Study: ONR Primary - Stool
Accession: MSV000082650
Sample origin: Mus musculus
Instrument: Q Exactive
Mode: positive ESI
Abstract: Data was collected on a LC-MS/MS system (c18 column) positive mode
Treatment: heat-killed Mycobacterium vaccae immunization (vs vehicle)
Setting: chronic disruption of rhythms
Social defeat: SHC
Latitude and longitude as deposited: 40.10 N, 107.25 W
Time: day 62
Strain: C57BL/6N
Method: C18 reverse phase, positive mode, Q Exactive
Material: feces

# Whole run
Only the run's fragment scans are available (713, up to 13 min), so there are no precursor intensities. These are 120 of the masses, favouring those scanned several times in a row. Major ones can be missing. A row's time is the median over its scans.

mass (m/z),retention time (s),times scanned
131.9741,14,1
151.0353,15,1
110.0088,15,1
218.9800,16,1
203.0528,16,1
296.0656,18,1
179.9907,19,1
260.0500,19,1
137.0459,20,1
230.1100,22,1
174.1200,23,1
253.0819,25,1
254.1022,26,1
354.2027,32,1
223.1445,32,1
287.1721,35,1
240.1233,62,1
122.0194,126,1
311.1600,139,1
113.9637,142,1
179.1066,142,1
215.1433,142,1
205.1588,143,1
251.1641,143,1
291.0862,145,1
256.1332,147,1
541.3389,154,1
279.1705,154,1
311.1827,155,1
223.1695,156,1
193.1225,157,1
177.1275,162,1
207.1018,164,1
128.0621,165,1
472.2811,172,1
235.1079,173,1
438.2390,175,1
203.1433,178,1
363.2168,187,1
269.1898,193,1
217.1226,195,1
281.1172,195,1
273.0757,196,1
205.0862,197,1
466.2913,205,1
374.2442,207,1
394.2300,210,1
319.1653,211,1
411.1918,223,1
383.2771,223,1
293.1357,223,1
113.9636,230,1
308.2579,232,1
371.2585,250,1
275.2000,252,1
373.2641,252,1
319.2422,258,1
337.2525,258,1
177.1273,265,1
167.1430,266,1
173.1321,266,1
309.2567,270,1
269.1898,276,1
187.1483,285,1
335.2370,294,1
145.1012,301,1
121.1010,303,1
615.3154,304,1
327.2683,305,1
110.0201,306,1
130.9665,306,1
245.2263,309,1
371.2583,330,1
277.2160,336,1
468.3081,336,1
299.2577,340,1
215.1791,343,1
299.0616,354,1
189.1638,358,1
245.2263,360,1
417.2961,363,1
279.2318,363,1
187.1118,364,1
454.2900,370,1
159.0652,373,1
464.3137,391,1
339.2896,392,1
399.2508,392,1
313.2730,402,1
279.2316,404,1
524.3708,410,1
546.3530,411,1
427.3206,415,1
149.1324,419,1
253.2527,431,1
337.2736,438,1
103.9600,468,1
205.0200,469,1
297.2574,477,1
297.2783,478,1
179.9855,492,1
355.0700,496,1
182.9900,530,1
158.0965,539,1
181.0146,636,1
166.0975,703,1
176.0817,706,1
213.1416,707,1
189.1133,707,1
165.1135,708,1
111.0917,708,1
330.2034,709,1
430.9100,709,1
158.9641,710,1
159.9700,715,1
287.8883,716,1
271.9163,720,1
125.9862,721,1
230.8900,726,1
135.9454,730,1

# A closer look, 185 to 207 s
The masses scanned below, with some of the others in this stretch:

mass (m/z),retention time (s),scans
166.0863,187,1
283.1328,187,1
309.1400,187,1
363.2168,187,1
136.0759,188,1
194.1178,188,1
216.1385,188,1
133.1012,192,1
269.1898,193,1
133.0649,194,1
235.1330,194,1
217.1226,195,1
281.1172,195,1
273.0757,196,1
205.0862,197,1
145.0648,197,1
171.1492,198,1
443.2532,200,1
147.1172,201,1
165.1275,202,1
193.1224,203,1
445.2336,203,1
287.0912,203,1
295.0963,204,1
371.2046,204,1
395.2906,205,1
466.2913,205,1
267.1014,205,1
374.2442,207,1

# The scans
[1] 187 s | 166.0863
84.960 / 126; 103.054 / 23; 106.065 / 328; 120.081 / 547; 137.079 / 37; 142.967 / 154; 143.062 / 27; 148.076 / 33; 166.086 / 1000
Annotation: C9H12NO2+; most likely C9H11NO2 as [M+H]+. No structure assigned. (p = 0.90).
Annotated peaks:
103.054 C8H7+ (loss of CH5NO2)
106.065 C7H8N+ (loss of C2H4O2)
120.081 C8H10N+ (loss of CH2O2)
148.076 C9H10NO+ (loss of H2O)
166.086 precursor
Chance of each structure for C9H11NO2 [M+H]+:
0.42 3-(4-Aminophenyl)propionic acid, Nc1ccc(CCC(=O)O)cc1
0.03 3-(3-aminophenyl)propanoic acid, Nc1cccc(CCC(=O)O)c1
0.55 other

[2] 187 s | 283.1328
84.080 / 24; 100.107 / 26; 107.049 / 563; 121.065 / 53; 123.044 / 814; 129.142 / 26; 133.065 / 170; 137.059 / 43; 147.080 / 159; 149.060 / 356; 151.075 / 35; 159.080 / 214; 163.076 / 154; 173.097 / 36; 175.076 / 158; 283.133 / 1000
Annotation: The ion is C18H19O3+. (p = 0.99).
Annotated peaks:
107.049 C7H7O+
121.065 C8H9O+
123.044 C7H7O2+
133.065 C9H9O+
137.059 C8H9O2+
147.080 C10H11O+
149.060 C9H9O2+
151.075 C9H11O2+
159.080 C11H11O+
163.076 C10H11O2+
173.097 C12H13O+
175.076 C11H11O2+
283.133 precursor

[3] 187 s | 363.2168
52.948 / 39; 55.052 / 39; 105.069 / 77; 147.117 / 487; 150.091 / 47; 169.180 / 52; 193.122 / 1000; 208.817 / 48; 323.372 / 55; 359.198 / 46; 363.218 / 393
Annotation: C21H31O5+; most likely C21H30O5 as [M+H]+. No structure assigned. (p = 0.71).
Annotated peaks:
105.069 C8H9+
147.117 C11H15+
193.122 C12H17O2+
363.218 precursor

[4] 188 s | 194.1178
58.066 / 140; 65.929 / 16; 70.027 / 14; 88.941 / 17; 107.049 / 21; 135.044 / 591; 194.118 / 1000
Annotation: [M]+ of C11H16NO2; best candidate, uncertain: (4-carboxyphenyl)methyl-trimethylazanium, C[N+](C)(C)Cc1ccc(C(=O)O)cc1. (p = 0.58).
Annotated peaks:
58.066 C3H8N+
135.044 C8H7O2+ (loss of C3H9N)
194.118 precursor
Chance of each structure for C11H16NO2 [M]+:
0.58 (4-carboxyphenyl)methyl-trimethylazanium, C[N+](C)(C)Cc1ccc(C(=O)O)cc1
0.06 (3-carboxyphenyl)methyl-trimethylazanium, C[N+](C)(C)Cc1cccc(C(=O)O)c1
0.36 other

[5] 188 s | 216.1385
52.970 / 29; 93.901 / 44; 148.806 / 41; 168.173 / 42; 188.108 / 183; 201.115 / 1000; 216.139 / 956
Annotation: The ion is C14H18NO+. (p = 0.96).
Annotated peaks:
188.108 C12H14NO+ (loss of C2H4)
201.115 C13H15NO+•
216.139 precursor

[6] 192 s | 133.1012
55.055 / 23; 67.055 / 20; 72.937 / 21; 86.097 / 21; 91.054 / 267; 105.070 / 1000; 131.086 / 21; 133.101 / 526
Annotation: The ion is C10H13+. (p = 1.00).
Annotated peaks:
91.054 C7H7+ (loss of C3H6)
105.070 C8H9+ (loss of C2H4)
133.101 precursor

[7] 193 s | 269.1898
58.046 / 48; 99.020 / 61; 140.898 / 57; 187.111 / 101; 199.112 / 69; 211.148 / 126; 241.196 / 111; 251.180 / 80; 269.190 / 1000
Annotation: The ion is C19H25O+. (p = 0.96).
Annotated peaks:
187.111 C13H15O+ (loss of C6H10)
199.112 C14H15O+ (loss of C5H10)
211.148 C16H19+ (loss of C3H6O)
241.196 C18H25+ (loss of CO)
251.180 C19H23+ (loss of H2O)
269.190 precursor
Chance of each structure for C19H24O [M+H]+:
0.09 CC1(C)CC(=O)C=C2CCC3C(=C21)C=CC1CCCC13
0.05 CC1CC=C2C3=C(CCC21)C1(C)CCC(O)=CC1=CC3
0.04 CC1Cc2c3c(c4c(c2C1=O)CC(C)(C)C4)CCCC3
0.82 other

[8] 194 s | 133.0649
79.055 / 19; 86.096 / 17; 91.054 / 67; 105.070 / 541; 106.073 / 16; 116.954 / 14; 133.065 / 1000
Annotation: The ion is C9H9O+. (p = 1.00).
Annotated peaks:
91.054 C7H7+ (loss of C2H2O)
105.070 C8H9+ (loss of CO)
133.065 precursor

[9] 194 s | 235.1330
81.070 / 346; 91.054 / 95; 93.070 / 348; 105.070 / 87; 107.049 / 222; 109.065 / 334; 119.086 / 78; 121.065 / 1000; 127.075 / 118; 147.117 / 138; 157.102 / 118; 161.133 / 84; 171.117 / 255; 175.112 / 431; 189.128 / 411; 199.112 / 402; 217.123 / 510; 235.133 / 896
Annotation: The ion is C14H19O3+. (p = 1.00).
Annotated peaks:
81.070 C6H9+
91.054 C7H7+
93.070 C7H9+
105.070 C8H9+
107.049 C7H7O+
109.065 C7H9O+
119.086 C9H11+
121.065 C8H9O+
127.075 C7H11O2+
147.117 C11H15+ (loss of C3H4O3)
157.102 C12H13+ (loss of C2H6O3)
161.133 C12H17+ (loss of C2H2O3)
171.117 C13H15+ (loss of CH2O2 + H2O)
175.112 C12H15O+ (loss of C2H4O2)
189.128 C13H17O+ (loss of CH2O2)
199.112 C14H15O+ (loss of 2 H2O)
217.123 C14H17O2+ (loss of H2O)
235.133 precursor

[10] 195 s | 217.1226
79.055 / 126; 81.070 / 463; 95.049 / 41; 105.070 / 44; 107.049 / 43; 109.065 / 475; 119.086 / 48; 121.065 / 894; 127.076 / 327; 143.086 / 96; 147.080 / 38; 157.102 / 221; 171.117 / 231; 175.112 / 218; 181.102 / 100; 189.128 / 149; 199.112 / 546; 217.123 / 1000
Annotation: The ion is C14H17O2+. (p = 0.99).
Annotated peaks:
79.055 C6H7+
81.070 C6H9+
95.049 C6H7O+
105.070 C8H9+
107.049 C7H7O+
109.065 C7H9O+
119.086 C9H11+ (loss of C5H6O2)
121.065 C8H9O+ (loss of C6H8O)
127.076 C7H11O2+ (loss of C7H6)
143.086 C11H11+ (loss of C3H6O2)
147.080 C10H11O+ (loss of C4H6O)
157.102 C12H13+ (loss of C2H4O2)
171.117 C13H15+ (loss of CH2O2)
175.112 C12H15O+ (loss of C2H2O)
181.102 C14H13+ (loss of 2 H2O)
189.128 C13H17O+ (loss of CO)
199.112 C14H15O+ (loss of H2O)
217.123 precursor

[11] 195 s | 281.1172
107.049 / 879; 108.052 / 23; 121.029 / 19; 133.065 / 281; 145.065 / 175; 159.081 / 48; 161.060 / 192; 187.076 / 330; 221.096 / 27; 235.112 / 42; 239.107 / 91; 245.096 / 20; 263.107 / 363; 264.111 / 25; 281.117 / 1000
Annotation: The ion is C18H17O3+. (p = 1.00).
Annotated peaks:
107.049 C7H7O+
133.065 C9H9O+
145.065 C10H9O+
159.081 C11H11O+
161.060 C10H9O2+
187.076 C12H11O2+ (loss of C6H6O)
235.112 C17H15O+ (loss of CH2O2)
239.107 C16H15O2+ (loss of C2H2O)
263.107 C18H15O2+ (loss of H2O)
281.117 precursor
Chance of each structure:
0.24 Enterolactone, O=C1OCC(Cc2cccc(O)c2)C1Cc1cccc(O)c1 as [M+H-H2O]+
0.09 O=CC(=Cc1ccc(O)cc1)CC=Cc1ccc(O)cc1 as [M+H]+
0.67 other

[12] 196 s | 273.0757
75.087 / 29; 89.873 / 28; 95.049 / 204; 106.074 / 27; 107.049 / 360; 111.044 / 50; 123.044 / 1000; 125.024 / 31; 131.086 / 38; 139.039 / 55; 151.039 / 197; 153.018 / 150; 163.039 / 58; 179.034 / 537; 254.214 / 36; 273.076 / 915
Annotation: [M+H]+ of C15H12O5; a weak lead is BIDD:ER0071, O=C1c2c(O)cc(O)cc2OCC1c1ccc(O)cc1 or something close to it. (p = 0.52). Class: Isoflavonoids.
Annotated peaks:
95.049 C6H7O+
107.049 C7H7O+
111.044 C6H7O2+
123.044 C7H7O2+
139.039 C7H7O3+
151.039 C8H7O3+
153.018 C7H5O4+
163.039 C9H7O3+
179.034 C9H7O4+ (loss of C6H6O)
273.076 precursor
Chance of each structure for C15H12O5 [M+H]+:
0.31 BIDD:ER0071, O=C1c2c(O)cc(O)cc2OCC1c1ccc(O)cc1
0.18 6-Hydroxydihydrodaidzein, O=C1c2cc(O)c(O)cc2OCC1c1ccc(O)cc1
0.05 8-Hydroxydihydrodaidzein, O=C1c2ccc(O)c(O)c2OCC1c1ccc(O)cc1
0.04 7,8-dihydroxy-3-(4-hydroxyphenyl)-3,4-dihydrochromen-2-one, O=C1Oc2c(ccc(O)c2O)CC1c1ccc(O)cc1
0.42 other

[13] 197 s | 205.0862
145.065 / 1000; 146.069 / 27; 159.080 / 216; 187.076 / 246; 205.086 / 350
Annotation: The ion is C12H13O3+. (p = 1.00).
Annotated peaks:
145.065 C10H9O+ (loss of C2H4O2)
159.080 C11H11O+ (loss of CH2O2)
187.076 C12H11O2+ (loss of H2O)
205.086 precursor

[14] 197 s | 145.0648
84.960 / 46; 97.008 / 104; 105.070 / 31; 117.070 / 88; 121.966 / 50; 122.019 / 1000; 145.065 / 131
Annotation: The ion is C10H9O+. A better scan would help confirm this. Some main peaks are unassigned, so the spectrum may be mixed.

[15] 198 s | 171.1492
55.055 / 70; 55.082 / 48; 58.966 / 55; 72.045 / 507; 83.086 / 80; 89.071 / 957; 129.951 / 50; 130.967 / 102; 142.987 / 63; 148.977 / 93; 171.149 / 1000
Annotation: C9H19N2O+; most likely C9H18N2O as [M+H]+. No structure assigned. (p = 0.89).
Annotated peaks:
55.055 C4H7+
72.045 C3H6NO+ (loss of C6H13N)
83.086 C6H11+ (loss of C3H8N2O)
89.071 C3H9N2O+ (loss of C6H10)
171.149 precursor
Chance of each structure for C9H18N2O [M+H]+:
0.28 3-Cyclohexyl-1,1-dimethylurea, CN(C)C(=O)NC1CCCCC1
0.72 other

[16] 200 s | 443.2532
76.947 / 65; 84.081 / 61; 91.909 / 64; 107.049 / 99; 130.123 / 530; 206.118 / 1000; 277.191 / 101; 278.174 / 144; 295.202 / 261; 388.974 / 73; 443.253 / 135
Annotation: C25H35N2O5+; most likely C25H34N2O5 as [M+H]+. No structure assigned. (p = 0.80).
Annotated peaks:
84.081 C5H10N+
107.049 C7H7O+
130.123 C7H16NO+
206.118 C12H16NO2+
277.191 C16H25N2O2+
295.202 C16H27N2O3+
443.253 precursor
Chance of each structure for C25H34N2O5 [M+H]+:
0.18 O=C(CCc1ccc(O)cc1)NCCCN(CCCCO)C(=O)CCc1ccc(O)cc1 (in silico)
0.82 other

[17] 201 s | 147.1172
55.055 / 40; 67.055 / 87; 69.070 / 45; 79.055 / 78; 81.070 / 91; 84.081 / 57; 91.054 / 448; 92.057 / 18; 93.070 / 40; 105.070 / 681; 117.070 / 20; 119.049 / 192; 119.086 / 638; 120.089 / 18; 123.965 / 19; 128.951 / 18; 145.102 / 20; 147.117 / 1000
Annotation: The ion is C11H15+. (p = 1.00).
Annotated peaks:
55.055 C4H7+ (loss of C7H8)
67.055 C5H7+ (loss of C6H8)
69.070 C5H9+ (loss of C6H6)
79.055 C6H7+ (loss of C5H8)
81.070 C6H9+ (loss of C5H6)
91.054 C7H7+ (loss of C4H8)
93.070 C7H9+ (loss of C4H6)
105.070 C8H9+ (loss of C3H6)
119.086 C9H11+ (loss of C2H4)
147.117 precursor

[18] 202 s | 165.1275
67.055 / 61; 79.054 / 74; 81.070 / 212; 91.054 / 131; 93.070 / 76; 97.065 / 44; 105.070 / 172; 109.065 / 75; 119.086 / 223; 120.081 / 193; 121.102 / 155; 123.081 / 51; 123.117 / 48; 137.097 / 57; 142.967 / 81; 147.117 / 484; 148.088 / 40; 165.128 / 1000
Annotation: The ion is best explained as C11H17O+.
Annotated peaks:
67.055 C5H7+ (loss of C6H10O)
79.054 C6H7+ (loss of C5H10O)
81.070 C6H9+ (loss of C5H8O)
91.054 C7H7+ (loss of C4H10O)
93.070 C7H9+ (loss of C4H8O)
97.065 C6H9O+ (loss of C5H8)
105.070 C8H9+ (loss of C3H8O)
109.065 C7H9O+ (loss of C4H8)
119.086 C9H11+ (loss of C2H6O)
121.102 C9H13+ (loss of C2H4O)
123.081 C8H11O+ (loss of C3H6)
123.117 C9H15+ (loss of C2H2O)
137.097 C9H13O+ (loss of C2H4)
147.117 C11H15+ (loss of H2O)
165.128 precursor

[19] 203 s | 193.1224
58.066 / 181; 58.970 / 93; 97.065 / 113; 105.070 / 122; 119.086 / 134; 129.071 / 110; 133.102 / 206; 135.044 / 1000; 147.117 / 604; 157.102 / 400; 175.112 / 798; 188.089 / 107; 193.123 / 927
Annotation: The ion is C12H17O2+. (p = 1.00).
Annotated peaks:
97.065 C6H9O+ (loss of C6H8O)
105.070 C8H9+ (loss of C4H8O2)
119.086 C9H11+ (loss of C3H6O2)
129.071 C10H9+
133.102 C10H13+ (loss of C2H4O2)
135.044 C8H7O2+ (loss of C4H10)
147.117 C11H15+ (loss of CH2O2)
157.102 C12H13+ (loss of 2 H2O)
175.112 C12H15O+ (loss of H2O)
193.123 precursor

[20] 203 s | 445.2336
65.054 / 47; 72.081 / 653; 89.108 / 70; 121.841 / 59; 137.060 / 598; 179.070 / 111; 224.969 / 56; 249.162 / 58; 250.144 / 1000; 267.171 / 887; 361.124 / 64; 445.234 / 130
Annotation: [M+H]+ of C24H32N2O6; best candidate, uncertain: JBIR-94, COc1cc(CCC(=O)NCCCCNC(=O)CCc2ccc(O)c(OC)c2)ccc1O. (p = 0.69). Class: Phenols.
Annotated peaks:
72.081 C4H10N+
89.108 C4H13N2+
137.060 C8H9O2+
179.070 C10H11O3+
250.144 C14H20NO3+
267.171 C14H23N2O3+
445.234 precursor
Chance of each structure for C24H32N2O6 [M+H]+:
0.69 JBIR-94, COc1cc(CCC(=O)NCCCCNC(=O)CCc2ccc(O)c(OC)c2)ccc1O
0.31 other

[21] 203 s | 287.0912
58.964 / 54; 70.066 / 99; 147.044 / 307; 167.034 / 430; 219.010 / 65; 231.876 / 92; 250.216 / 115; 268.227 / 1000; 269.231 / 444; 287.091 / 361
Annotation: Tentative composition C16H15O5+.

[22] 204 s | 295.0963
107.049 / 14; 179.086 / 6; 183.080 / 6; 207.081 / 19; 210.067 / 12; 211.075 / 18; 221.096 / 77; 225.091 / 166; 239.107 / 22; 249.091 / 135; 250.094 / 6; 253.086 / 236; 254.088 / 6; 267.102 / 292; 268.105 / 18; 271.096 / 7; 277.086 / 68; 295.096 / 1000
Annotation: The ion is C18H15O4+. (p = 1.00).
Annotated peaks:
107.049 C7H7O+
207.081 C15H11O+ (loss of C3H4O3)
211.075 C14H11O2+ (loss of C4H4O2)
221.096 C16H13O+ (loss of C2H2O3)
225.091 C15H13O2+ (loss of C3H2O2)
239.107 C16H15O2+ (loss of C2O2)
249.091 C17H13O2+ (loss of CH2O2)
253.086 C16H13O3+ (loss of C2H2O)
267.102 C17H15O3+ (loss of CO)
277.086 C18H13O3+ (loss of H2O)
295.096 precursor

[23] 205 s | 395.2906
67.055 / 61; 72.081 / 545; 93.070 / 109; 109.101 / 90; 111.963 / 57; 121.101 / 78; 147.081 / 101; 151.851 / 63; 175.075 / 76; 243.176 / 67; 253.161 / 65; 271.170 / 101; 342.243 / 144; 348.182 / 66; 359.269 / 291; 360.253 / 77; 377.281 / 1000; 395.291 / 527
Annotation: C22H39N2O4+; most likely C22H38N2O4 as [M+H]+. No structure assigned. (p = 0.91).
Annotated peaks:
67.055 C5H7+
72.081 C4H10N+
93.070 C7H9+
109.101 C8H13+
121.101 C9H13+
147.081 C10H11O+
175.075 C11H11O2+
342.243 C22H32NO2+ (loss of 2 H2O + NH3)
359.269 C22H35N2O2+ (loss of 2 H2O)
360.253 C22H34NO3+ (loss of H2O + NH3)
377.281 C22H37N2O3+ (loss of H2O)
395.291 precursor

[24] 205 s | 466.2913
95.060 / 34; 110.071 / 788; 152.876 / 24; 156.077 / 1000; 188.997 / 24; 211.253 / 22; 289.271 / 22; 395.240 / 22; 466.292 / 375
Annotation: Tentative composition C24H40N3O6+. (p = 0.64). Class: Carboxylic acids and derivatives.
Annotated peaks:
110.071 C5H8N3+
156.077 C6H10N3O2+
466.292 precursor

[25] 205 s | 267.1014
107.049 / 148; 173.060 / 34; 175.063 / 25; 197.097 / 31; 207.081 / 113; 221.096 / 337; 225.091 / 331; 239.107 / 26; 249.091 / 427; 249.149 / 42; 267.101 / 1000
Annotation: The ion is C17H15O3+. (p = 1.00).
Annotated peaks:
107.049 C7H7O+
173.060 C11H9O2+ (loss of C6H6O)
197.097 C14H13O+ (loss of C3H2O2)
207.081 C15H11O+ (loss of C2H4O2)
221.096 C16H13O+ (loss of CH2O2)
225.091 C15H13O2+ (loss of C2H2O)
239.107 C16H15O2+ (loss of CO)
249.091 C17H13O2+ (loss of H2O)
267.101 precursor

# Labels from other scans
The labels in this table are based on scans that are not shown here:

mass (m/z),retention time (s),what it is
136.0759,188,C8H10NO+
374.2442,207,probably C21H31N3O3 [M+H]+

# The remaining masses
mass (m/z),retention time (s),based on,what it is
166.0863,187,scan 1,probably C9H11NO2 [M+H]+
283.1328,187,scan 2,C18H19O3+
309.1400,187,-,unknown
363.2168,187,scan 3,probably C21H30O5 [M+H]+
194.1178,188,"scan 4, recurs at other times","tentatively (4-carboxyphenyl)methyl-trimethylazanium, C11H16NO2 [M]+, usually a lab contaminant (perhaps background, or a peak's tail)"
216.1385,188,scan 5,C14H18NO+
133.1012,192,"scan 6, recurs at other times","C10H13+ (perhaps background, or a peak's tail)"
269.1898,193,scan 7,C19H25O+
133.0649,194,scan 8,C9H9O+
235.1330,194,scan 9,C14H19O3+
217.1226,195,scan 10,C14H17O2+
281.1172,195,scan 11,C18H17O3+
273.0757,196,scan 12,"tentatively BIDD:ER0071 or an isomer, C15H12O5 [M+H]+"
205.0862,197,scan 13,C12H13O3+
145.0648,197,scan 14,probably C10H9O+ (the spectrum may be mixed)
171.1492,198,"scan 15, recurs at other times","probably C9H18N2O [M+H]+ (perhaps background, or a peak's tail)"
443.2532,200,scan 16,probably C25H34N2O5 [M+H]+
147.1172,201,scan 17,C11H15+
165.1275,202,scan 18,C11H17O+
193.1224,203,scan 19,C12H17O2+
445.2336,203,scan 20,"tentatively JBIR-94, C24H32N2O6 [M+H]+"
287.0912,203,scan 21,tentatively C16H15O5+
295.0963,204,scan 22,C18H15O4+
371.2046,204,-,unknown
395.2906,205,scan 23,probably C22H38N2O4 [M+H]+
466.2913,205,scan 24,tentatively C24H40N3O6+
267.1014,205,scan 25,C17H15O3+